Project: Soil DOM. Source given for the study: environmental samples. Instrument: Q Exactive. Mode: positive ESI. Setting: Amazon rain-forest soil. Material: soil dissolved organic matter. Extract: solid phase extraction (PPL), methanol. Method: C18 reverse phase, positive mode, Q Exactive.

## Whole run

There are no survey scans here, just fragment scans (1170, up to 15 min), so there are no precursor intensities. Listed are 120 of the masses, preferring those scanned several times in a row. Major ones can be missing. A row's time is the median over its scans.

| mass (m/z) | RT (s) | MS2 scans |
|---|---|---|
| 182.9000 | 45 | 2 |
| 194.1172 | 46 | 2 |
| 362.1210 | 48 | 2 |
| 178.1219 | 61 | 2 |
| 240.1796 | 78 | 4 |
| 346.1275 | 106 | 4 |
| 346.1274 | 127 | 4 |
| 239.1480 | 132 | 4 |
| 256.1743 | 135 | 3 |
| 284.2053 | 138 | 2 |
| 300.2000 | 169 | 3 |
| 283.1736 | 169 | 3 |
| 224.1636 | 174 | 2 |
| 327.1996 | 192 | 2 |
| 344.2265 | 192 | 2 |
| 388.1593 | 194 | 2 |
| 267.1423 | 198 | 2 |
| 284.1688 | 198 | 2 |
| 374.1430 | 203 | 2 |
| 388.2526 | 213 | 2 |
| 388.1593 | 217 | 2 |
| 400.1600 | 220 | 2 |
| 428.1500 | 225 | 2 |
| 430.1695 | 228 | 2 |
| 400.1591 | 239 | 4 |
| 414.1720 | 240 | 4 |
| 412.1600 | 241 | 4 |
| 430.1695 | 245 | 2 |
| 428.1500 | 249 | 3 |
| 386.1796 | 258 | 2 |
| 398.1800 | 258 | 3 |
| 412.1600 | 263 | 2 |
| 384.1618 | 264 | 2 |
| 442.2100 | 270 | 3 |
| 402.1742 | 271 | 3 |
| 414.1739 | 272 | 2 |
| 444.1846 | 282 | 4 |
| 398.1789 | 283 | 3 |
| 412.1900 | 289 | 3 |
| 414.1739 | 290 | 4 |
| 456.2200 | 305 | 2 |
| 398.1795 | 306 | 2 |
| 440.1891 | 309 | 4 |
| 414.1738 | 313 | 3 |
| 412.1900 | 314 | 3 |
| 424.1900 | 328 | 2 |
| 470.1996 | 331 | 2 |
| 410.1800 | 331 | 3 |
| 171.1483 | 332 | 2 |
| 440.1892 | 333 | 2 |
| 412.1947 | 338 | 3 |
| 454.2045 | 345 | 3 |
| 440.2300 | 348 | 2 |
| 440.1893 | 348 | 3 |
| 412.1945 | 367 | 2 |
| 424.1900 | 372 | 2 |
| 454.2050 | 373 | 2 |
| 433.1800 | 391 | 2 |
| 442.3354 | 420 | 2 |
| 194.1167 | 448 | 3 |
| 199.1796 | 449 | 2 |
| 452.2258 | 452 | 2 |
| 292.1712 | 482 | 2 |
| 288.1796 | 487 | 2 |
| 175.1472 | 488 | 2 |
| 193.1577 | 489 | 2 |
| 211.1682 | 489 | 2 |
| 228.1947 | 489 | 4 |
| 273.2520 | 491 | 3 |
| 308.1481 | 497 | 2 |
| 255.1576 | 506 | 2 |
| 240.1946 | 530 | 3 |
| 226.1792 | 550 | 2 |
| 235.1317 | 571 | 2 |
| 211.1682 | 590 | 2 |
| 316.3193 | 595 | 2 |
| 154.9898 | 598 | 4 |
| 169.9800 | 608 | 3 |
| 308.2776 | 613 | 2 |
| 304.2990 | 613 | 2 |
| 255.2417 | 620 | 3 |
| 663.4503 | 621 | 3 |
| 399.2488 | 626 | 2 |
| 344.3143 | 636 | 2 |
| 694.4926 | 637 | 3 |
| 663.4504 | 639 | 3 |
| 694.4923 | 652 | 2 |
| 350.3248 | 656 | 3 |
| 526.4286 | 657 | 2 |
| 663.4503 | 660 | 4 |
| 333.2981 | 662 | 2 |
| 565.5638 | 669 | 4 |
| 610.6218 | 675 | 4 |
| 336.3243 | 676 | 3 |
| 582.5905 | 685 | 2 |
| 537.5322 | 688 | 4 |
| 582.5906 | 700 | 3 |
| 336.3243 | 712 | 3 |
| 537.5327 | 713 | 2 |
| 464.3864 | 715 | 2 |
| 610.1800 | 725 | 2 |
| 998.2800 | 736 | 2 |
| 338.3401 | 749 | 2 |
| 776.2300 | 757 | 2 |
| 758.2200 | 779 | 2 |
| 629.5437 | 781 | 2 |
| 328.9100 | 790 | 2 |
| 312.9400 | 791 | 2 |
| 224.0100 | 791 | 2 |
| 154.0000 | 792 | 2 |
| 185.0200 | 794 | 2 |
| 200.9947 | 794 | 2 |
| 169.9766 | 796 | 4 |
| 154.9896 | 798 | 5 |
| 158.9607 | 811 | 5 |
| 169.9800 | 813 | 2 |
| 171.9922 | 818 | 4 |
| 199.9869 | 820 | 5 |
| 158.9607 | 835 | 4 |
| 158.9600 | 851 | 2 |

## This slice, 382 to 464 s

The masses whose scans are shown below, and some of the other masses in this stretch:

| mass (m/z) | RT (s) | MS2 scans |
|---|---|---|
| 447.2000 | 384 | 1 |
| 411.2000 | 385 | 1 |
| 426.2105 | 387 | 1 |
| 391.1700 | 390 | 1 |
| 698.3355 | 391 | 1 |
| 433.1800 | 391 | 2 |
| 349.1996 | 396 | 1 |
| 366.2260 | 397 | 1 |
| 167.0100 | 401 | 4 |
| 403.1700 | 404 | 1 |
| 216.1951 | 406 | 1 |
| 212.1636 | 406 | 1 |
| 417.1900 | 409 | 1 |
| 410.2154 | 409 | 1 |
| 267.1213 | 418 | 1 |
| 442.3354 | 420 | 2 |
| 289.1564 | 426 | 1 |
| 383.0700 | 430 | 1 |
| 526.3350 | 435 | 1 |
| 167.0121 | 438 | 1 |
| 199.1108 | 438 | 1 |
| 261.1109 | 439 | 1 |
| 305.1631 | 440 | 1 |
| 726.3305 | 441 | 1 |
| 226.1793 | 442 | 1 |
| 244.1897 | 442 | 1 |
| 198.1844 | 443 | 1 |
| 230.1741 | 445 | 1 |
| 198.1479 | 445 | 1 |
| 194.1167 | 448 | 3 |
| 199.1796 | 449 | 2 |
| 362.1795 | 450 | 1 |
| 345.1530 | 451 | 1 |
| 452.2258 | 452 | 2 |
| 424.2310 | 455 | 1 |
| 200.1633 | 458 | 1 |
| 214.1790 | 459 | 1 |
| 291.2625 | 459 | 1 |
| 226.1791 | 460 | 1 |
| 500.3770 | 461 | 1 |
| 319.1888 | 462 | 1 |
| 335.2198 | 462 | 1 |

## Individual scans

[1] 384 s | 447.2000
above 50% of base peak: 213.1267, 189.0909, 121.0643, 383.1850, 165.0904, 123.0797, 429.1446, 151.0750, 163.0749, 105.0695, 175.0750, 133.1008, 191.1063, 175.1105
Tentative composition C24H31O8+.
Peak formulas, by exact mass:
- m/z 105.0695 C8H9+
- m/z 121.0643 C8H9O+
- m/z 123.0797 C8H11O+
- m/z 133.1008 C10H13+
- m/z 151.0750 C9H11O2+
- m/z 163.0749 C10H11O2+
- m/z 165.0904 C10H13O2+
- m/z 175.0750 C11H11O2+
- m/z 175.1105 C12H15O+
- m/z 189.0909 C12H13O2+
- m/z 191.1063 C12H15O2+
- m/z 213.1267 C15H17O+
- m/z 383.1850 C23H27O5+ (CH2O2 + H2O lost)

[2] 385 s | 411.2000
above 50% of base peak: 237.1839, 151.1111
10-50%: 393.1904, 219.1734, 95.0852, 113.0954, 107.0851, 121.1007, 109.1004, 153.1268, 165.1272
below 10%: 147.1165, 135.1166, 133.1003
Tentative composition C21H31O8+. This ion alone may not settle the call.
Peak formulas, by exact mass:
- m/z 95.0852 C7H11+
- m/z 107.0851 C8H11+
- m/z 109.1004 C8H13+
- m/z 113.0954 C7H13O+
- m/z 121.1007 C9H13+
- m/z 133.1003 C10H13+
- m/z 135.1166 C10H15+
- m/z 147.1165 C11H15+
- m/z 151.1111 C10H15O+
- m/z 153.1268 C10H17O+
- m/z 165.1272 C11H17O+
- m/z 219.1734 C15H23O+
- m/z 237.1839 C15H25O2+
- m/z 393.1904 C21H29O7+ (H2O lost)

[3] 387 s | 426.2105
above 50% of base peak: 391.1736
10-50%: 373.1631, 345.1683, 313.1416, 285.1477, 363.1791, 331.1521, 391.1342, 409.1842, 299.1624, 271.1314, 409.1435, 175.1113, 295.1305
Ion C21H32NO8+, likely [M+NH4]+ of C21H28O8; structure open.
Peak formulas, by exact mass:
- m/z 175.1113 C12H15O+
- m/z 285.1477 C18H21O3+
- m/z 295.1305 C19H19O3+
- m/z 299.1624 C19H23O3+
- m/z 313.1416 C19H21O4+
- m/z 331.1521 C19H23O5+
- m/z 345.1683 C20H25O5+
- m/z 363.1791 C20H27O6+ (CH5NO2 lost)
- m/z 373.1631 C21H25O6+ (2 H2O + NH3 lost)
- m/z 391.1736 C21H27O7+ (H2O + NH3 lost)
- m/z 409.1842 C21H29O8+ (NH3 lost)

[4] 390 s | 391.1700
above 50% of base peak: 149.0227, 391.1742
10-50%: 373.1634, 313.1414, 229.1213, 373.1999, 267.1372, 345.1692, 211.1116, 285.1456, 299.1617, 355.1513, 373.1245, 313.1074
Formula: undetermined. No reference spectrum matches.

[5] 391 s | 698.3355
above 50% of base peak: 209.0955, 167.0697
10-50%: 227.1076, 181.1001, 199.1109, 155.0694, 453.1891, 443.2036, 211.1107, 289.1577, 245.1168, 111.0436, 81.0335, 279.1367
Fragments with one fitting formula: 155.0694 C8H11O3+, 111.0436 C6H7O2+, 81.0335 C5H5O+. Formula: undetermined. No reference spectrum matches.

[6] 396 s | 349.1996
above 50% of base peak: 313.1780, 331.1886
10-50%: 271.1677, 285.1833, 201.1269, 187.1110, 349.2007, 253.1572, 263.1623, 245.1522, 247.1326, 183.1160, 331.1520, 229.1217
Ion formula C20H29O5+; adduct and structure open.
Peak formulas, by exact mass:
- m/z 183.1160 C14H15+
- m/z 187.1110 C13H15O+
- m/z 201.1269 C14H17O+
- m/z 229.1217 C15H17O2+
- m/z 245.1522 C16H21O2+
- m/z 247.1326 C15H19O3+
- m/z 253.1572 C18H21O+
- m/z 263.1623 C16H23O3+ (C4H6O2 lost)
- m/z 271.1677 C18H23O2+ (C2H6O3 lost)
- m/z 285.1833 C19H25O2+ (CH2O2 + H2O lost)
- m/z 313.1780 C20H25O3+ (2 H2O lost)
- m/z 331.1886 C20H27O4+ (H2O lost)
- m/z 349.2007 C20H29O5+ precursor

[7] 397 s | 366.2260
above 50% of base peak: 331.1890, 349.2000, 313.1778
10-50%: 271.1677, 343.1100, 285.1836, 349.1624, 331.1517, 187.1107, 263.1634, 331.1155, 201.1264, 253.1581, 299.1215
Ion C20H32NO5+, likely [M+NH4]+ of C20H28O5; structure open.
Peak formulas, by exact mass:
- m/z 187.1107 C13H15O+
- m/z 201.1264 C14H17O+
- m/z 253.1581 C18H21O+
- m/z 263.1634 C16H23O3+
- m/z 271.1677 C18H23O2+
- m/z 285.1836 C19H25O2+
- m/z 313.1778 C20H25O3+ (2 H2O + NH3 lost)
- m/z 331.1890 C20H27O4+ (H2O + NH3 lost)
- m/z 349.2000 C20H29O5+ (NH3 lost)

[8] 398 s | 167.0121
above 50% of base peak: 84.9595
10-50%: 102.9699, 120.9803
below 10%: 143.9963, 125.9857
Likely inorganic or metal-containing ion.

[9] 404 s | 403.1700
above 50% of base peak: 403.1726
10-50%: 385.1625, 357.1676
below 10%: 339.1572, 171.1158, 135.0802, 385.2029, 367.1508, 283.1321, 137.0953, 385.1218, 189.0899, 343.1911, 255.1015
Tentative composition C20H28NaO7+.

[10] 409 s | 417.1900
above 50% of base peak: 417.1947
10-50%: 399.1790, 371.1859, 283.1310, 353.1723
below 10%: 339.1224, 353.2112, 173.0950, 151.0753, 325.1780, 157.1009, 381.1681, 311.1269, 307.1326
Neutral losses: H2O to 399.1790, 2 H2O to 381.1681, CH2O2 to 371.1859. Candidate ion formulas, none certain: C24H25N4O3+, score 0.76. Top candidate: [M+H]+ of C24H24N4O3. Assuming C24H25N4O3+: assigned product ions: 399.1790 C24H23N4O2+, 381.1681 C24H21N4O+, 371.1859 C23H23N4O+, 339.1224 C21H15N4O+, 311.1269 C20H15N4+, 307.1326 C20H19O3+, 283.1310 C18H19O3+, 173.0950 C12H13O+, 157.1009 C12H13+, 151.0753 C9H11O2+. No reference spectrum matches.

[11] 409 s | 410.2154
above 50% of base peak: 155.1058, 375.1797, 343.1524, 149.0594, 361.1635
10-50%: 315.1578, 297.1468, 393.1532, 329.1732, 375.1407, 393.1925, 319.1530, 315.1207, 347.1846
Ion C21H32NO7+, likely [M+NH4]+ of C21H28O7; structure open.
Peak formulas, by exact mass:
- m/z 149.0594 C9H9O2+
- m/z 155.1058 C9H15O2+
- m/z 297.1468 C19H21O3+
- m/z 315.1207 C18H19O5+
- m/z 315.1578 C19H23O4+
- m/z 319.1530 C18H23O5+ (C3H9NO2 lost)
- m/z 329.1732 C20H25O4+
- m/z 343.1524 C20H23O5+
- m/z 347.1846 C20H27O5+ (CH5NO2 lost)
- m/z 361.1635 C20H25O6+
- m/z 375.1797 C21H27O6+ (H2O + NH3 lost)

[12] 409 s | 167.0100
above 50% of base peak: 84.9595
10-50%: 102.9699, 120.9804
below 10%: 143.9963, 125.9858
Probably not a sample metabolite as such: calcium adduct ion, CaC3H8N2O2Na+.

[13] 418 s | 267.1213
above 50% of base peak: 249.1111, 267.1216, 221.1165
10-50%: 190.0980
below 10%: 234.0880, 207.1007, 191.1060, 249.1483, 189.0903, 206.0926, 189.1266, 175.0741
Ion C14H19O5+, likely [M+H]+ of C14H18O5; structure open.
Peak formulas, by exact mass:
- m/z 190.0980 C12H14O2+•
- m/z 207.1007 C12H15O3+ (C2H4O2 lost)
- m/z 221.1165 C13H17O3+ (CH2O2 lost)
- m/z 249.1111 C14H17O4+ (H2O lost)
- m/z 267.1216 C14H19O5+ precursor

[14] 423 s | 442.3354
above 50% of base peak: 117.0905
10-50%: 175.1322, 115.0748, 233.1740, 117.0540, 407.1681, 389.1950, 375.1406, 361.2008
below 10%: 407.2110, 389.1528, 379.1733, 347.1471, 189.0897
[M+NH4]+ of C21H44O8; probably PPG (7), CC(O)COC(C)COC(C)COC(C)COC(C)COC(C)COC(C)CO or a near isomer. Class: Organooxygen compounds. A better scan would help confirm this.
Peak formulas, by exact mass:
- m/z 115.0748 C6H11O2+
- m/z 117.0540 C5H9O3+
- m/z 117.0905 C6H13O2+
- m/z 175.1322 C9H19O3+
- m/z 189.0897 C12H13O2+
- m/z 233.1740 C12H25O4+
Possible structures for C21H44O8 [M+NH4]+ (probability):
- 15% PPG (7), CC(O)COC(C)COC(C)COC(C)COC(C)COC(C)COC(C)CO
- 85% other

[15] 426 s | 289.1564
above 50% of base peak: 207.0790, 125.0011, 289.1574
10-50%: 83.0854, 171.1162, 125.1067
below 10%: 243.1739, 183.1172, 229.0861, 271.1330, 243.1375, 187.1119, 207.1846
Tentative composition C13H25N2O3S+.
Peak formulas, by exact mass:
- m/z 83.0854 C6H11+
- m/z 125.1067 C7H13N2+
- m/z 207.0790 C7H15N2O3S+ (C6H10 lost)
- m/z 289.1574 C13H25N2O3S+ precursor
Possible structures for C13H24N2O3S [M+H]+ (probability):
- 46% (cyclohexylamino)-cyclohexyliminomethanesulfonic acid, O=S(=O)(O)C(=NC1CCCCC1)NC1CCCCC1
- 54% other

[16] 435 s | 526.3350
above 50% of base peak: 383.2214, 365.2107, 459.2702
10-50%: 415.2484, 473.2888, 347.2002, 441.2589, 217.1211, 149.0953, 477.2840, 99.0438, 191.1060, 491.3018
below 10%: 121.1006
Tentative composition C28H48NO8+. Much of the strong signal is not assigned to this ion.

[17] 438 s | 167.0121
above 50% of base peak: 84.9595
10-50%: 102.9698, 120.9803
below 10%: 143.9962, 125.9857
Likely inorganic or metal-containing ion.

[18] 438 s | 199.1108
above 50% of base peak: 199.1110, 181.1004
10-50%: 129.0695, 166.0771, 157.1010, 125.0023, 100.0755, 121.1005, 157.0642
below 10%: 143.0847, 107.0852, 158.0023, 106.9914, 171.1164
Ion formula C14H15O+; adduct and structure open.
Peak formulas, by exact mass:
- m/z 107.0852 C8H11+ (C6H4O lost)
- m/z 129.0695 C10H9+ (C4H6O lost)
- m/z 143.0847 C11H11+ (C3H4O lost)
- m/z 157.0642 C11H9O+ (C3H6 lost)
- m/z 157.1010 C12H13+ (C2H2O lost)
- m/z 166.0771 C13H10+•
- m/z 171.1164 C13H15+ (CO lost)
- m/z 181.1004 C14H13+ (H2O lost)
- m/z 199.1110 C14H15O+ precursor

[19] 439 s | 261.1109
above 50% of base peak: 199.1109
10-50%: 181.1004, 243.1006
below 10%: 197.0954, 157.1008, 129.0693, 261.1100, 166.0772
Ion formula C15H17O4+; adduct and structure open.
Peak formulas, by exact mass:
- m/z 181.1004 C14H13+ (CH4O4 lost)
- m/z 197.0954 C14H13O+ (CH2O2 + H2O lost)
- m/z 199.1109 C14H15O+ (CH2O3 lost)
- m/z 243.1006 C15H15O3+ (H2O lost)
- m/z 261.1100 C15H17O4+ precursor

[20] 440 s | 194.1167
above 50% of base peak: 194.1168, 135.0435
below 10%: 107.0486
Ion formula C11H16NO2+; adduct and structure open.
Peak formulas, by exact mass:
- m/z 107.0486 C7H7O+ (C4H9NO lost)
- m/z 135.0435 C8H7O2+ (C3H9N lost)
- m/z 194.1168 C11H16NO2+ precursor

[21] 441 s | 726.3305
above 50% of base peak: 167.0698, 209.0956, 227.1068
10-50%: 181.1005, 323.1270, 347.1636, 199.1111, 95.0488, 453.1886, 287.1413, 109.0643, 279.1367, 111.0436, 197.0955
Fragments with one fitting formula: 167.0698 C9H11O3+, 111.0436 C6H7O2+, 109.0643 C7H9O+, 95.0488 C6H7O+. Formula: undetermined. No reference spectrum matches.

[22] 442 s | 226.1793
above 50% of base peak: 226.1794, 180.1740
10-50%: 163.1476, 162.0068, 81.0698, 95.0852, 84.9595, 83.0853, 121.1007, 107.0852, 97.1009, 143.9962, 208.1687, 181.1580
Ion formula C13H24NO2+; adduct and structure open.
Peak formulas, by exact mass:
- m/z 81.0698 C6H9+
- m/z 83.0853 C6H11+
- m/z 95.0852 C7H11+
- m/z 97.1009 C7H13+
- m/z 107.0852 C8H11+
- m/z 121.1007 C9H13+
- m/z 163.1476 C12H19+ (CH5NO2 lost)
- m/z 180.1740 C12H22N+ (CH2O2 lost)
- m/z 181.1580 C12H21O+ (CH3NO lost)
- m/z 208.1687 C13H22NO+ (H2O lost)
- m/z 226.1794 C13H24NO2+ precursor
Possible structures (probability):
- 7% 13-amino-13-oxotridecanoic acid, NC(=O)CCCCCCCCCCCC(=O)O as [M+H-H2O]+ (in silico)
- 4% 12-cyanododecanoic acid, N#CCCCCCCCCCCCC(=O)O as [M+H]+
- 89% other

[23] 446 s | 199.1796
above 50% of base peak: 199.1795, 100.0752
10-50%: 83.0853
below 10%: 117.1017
Ion C11H23N2O+, likely [M+H]+ of C11H22N2O; structure open.
Peak formulas, by exact mass:
- m/z 83.0853 C6H11+
- m/z 100.0752 C5H10NO+ (C6H13N lost)
- m/z 117.1017 C5H13N2O+ (C6H10 lost)
- m/z 199.1795 C11H23N2O+ precursor
Possible structures for C11H22N2O [M+H]+ (probability):
- 10% O=CNCCCCNC1CCCCC1 (in silico)
- 4% 5-(cyclohexylamino)pentanamide, NC(=O)CCCCNC1CCCCC1
- 4% N-[3-(cyclohexylamino)propyl]acetamide, CC(=O)NCCCNC1CCCCC1 (in silico)
- 82% other

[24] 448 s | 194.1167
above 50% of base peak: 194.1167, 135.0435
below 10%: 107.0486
Ion formula C11H16NO2+; adduct and structure open.
Peak formulas, by exact mass:
- m/z 107.0486 C7H7O+ (C4H9NO lost)
- m/z 135.0435 C8H7O2+ (C3H9N lost)
- m/z 194.1167 C11H16NO2+ precursor

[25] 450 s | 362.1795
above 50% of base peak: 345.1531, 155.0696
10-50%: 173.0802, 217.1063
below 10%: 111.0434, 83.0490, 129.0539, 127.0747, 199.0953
[M+NH4]+ of C16H24O8; best candidate, uncertain: 1,4,11,14-tetraoxacycloicosane-5,10,15,20-tetrone, O=C1CCCCC(=O)OCCOC(=O)CCCCC(=O)OCCO1.
Peak formulas, by exact mass:
- m/z 111.0434 C6H7O2+
- m/z 155.0696 C8H11O3+
- m/z 173.0802 C8H13O4+
- m/z 217.1063 C10H17O5+
- m/z 345.1531 C16H25O8+ (NH3 lost)
Possible structures for C16H24O8 [M+NH4]+ (probability):
- 54% 1,4,11,14-tetraoxacycloicosane-5,10,15,20-tetrone, O=C1CCCCC(=O)OCCOC(=O)CCCCC(=O)OCCO1
- 3% 1,6,11,16-tetraoxacycloicosane-2,5,12,15-tetrone, O=C1CCC(=O)OCCCCOC(=O)CCC(=O)OCCCCO1
- 43% other

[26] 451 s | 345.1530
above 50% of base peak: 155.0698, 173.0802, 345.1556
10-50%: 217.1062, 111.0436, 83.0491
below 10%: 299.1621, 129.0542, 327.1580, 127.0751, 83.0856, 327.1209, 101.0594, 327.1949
Comes out with scan 25, and together they fit one molecule, C16H24O8, as [M+NH4]+ there and [M+H]+ here. From this scan alone: The ion at 173.0802 would be the monomer if this is a proton-bound dimer. Candidate ion formulas, none certain: C16H25O8+, score 0.82. Top candidate: [M+H]+ of C16H24O8. Assuming C16H25O8+: peaks explained: 217.1062 C10H17O5+, 173.0802 C8H13O4+, 155.0698 C8H11O3+, 129.0542 C6H9O3+, 111.0436 C6H7O2+, 83.0491 C5H7O+. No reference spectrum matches.

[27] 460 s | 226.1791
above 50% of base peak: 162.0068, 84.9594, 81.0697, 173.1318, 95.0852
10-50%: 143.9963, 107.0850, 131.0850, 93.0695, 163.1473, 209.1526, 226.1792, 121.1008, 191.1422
Tentative composition C13H24NO2+.
Peak formulas, by exact mass:
- m/z 81.0697 C6H9+
- m/z 93.0695 C7H9+
- m/z 95.0852 C7H11+
- m/z 107.0850 C8H11+
- m/z 121.1008 C9H13+
- m/z 131.0850 C10H11+
- m/z 163.1473 C12H19+ (CH5NO2 lost)
- m/z 173.1318 C13H17+ (2 H2O + NH3 lost)
- m/z 191.1422 C13H19O+ (H2O + NH3 lost)
- m/z 209.1526 C13H21O2+ (NH3 lost)
- m/z 226.1792 C13H24NO2+ precursor

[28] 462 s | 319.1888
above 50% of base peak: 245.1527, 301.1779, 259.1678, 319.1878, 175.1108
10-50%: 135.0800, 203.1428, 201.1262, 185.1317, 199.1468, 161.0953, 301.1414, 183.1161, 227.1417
Ion formula C19H27O4+; adduct and structure open.
Peak formulas, by exact mass:
- m/z 135.0800 C9H11O+
- m/z 161.0953 C11H13O+
- m/z 175.1108 C12H15O+
- m/z 183.1161 C14H15+
- m/z 185.1317 C14H17+
- m/z 199.1468 C15H19+
- m/z 201.1262 C14H17O+
- m/z 203.1428 C14H19O+
- m/z 227.1417 C16H19O+ (C3H8O3 lost)
- m/z 245.1527 C16H21O2+ (C3H6O2 lost)
- m/z 259.1678 C17H23O2+ (C2H4O2 lost)
- m/z 301.1779 C19H25O3+ (H2O lost)
- m/z 319.1878 C19H27O4+ precursor

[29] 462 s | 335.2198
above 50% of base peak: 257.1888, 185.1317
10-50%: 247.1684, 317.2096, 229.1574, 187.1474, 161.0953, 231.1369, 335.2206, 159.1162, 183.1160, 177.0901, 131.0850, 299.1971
Ion formula C20H31O4+; adduct and structure open.
Peak formulas, by exact mass:
- m/z 131.0850 C10H11+
- m/z 159.1162 C12H15+
- m/z 161.0953 C11H13O+
- m/z 177.0901 C11H13O2+
- m/z 183.1160 C14H15+
- m/z 185.1317 C14H17+
- m/z 187.1474 C14H19+
- m/z 229.1574 C16H21O+
- m/z 231.1369 C15H19O2+
- m/z 247.1684 C16H23O2+ (C4H8O2 lost)
- m/z 257.1888 C18H25O+ (C2H6O3 lost)
- m/z 317.2096 C20H29O3+ (H2O lost)
- m/z 335.2206 C20H31O4+ precursor

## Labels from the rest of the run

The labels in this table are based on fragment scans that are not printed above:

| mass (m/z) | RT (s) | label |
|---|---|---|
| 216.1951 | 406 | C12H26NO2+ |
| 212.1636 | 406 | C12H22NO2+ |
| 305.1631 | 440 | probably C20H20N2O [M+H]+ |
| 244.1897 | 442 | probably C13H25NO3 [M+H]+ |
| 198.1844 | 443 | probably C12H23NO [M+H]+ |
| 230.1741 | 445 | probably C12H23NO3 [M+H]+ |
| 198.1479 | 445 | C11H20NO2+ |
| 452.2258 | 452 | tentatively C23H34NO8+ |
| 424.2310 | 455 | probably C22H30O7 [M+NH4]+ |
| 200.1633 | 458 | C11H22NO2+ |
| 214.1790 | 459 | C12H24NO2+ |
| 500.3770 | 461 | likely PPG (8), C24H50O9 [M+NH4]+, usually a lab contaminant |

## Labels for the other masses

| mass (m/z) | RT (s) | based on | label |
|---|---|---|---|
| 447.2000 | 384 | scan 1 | tentatively C24H31O8+ |
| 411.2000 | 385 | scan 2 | tentatively C21H31O8+ |
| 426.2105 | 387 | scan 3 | probably C21H28O8 [M+NH4]+ |
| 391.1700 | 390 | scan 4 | no label |
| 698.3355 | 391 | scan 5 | no label |
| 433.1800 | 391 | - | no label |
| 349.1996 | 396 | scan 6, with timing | probably [M+H]+ of the molecule that gives 366.2260 (C20H28O5) |
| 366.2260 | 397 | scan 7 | probably C20H28O5 [M+NH4]+ |
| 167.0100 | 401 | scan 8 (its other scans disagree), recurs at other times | probably an inorganic or metal-containing ion (perhaps background, or a peak's tail) |
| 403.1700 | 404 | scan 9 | tentatively C20H28NaO7+ |
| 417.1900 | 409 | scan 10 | no label |
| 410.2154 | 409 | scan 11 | probably C21H28O7 [M+NH4]+ |
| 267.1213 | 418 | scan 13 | probably C14H18O5 [M+H]+ |
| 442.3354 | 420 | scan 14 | likely PPG (7) or an isomer, C21H44O8 [M+NH4]+, usually a lab contaminant |
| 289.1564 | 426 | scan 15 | tentatively C13H25N2O3S+ |
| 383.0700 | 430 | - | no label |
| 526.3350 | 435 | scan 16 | tentatively C28H48NO8+ (the spectrum may be mixed) |
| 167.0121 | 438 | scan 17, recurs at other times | probably an inorganic or metal-containing ion (perhaps background, or a peak's tail) |
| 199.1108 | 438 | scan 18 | C14H15O+ |
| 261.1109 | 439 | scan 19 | C15H17O4+ |
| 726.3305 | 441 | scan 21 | no label |
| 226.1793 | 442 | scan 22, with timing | probably [M+H-H2O]+ of the molecule that gives 244.1897 (C13H25NO3) |
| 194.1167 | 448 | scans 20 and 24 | C11H16NO2+ |
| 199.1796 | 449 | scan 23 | probably C11H22N2O [M+H]+ |
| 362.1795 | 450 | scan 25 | tentatively 1,4,11,14-tetraoxacycloicosane-5,10,15,20-tetrone, C16H24O8 [M+NH4]+, usually a lab contaminant |
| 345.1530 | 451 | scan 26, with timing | probably [M+H]+ of the molecule that gives 362.1795 (C16H24O8), usually a lab contaminant |
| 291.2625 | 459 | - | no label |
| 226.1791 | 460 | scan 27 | tentatively C13H24NO2+ |
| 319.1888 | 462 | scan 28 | C19H27O4+ |
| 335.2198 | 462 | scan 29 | C20H31O4+ |

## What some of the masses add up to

- At 397 s, 2 masses probably come from one molecule, C20H28O5: 366.2260 [M+NH4]+ and 349.1996 [M+H]+.
- At 442 s, 2 masses probably come from one molecule, C13H25NO3: 244.1897 [M+H]+ and 226.1793 [M+H-H2O]+.
- At 450 s, 2 masses probably come from one molecule, tentatively 1,4,11,14-tetraoxacycloicosane-5,10,15,20-tetrone (C16H24O8), usually a lab contaminant: 362.1795 [M+NH4]+ and 345.1530 [M+H]+.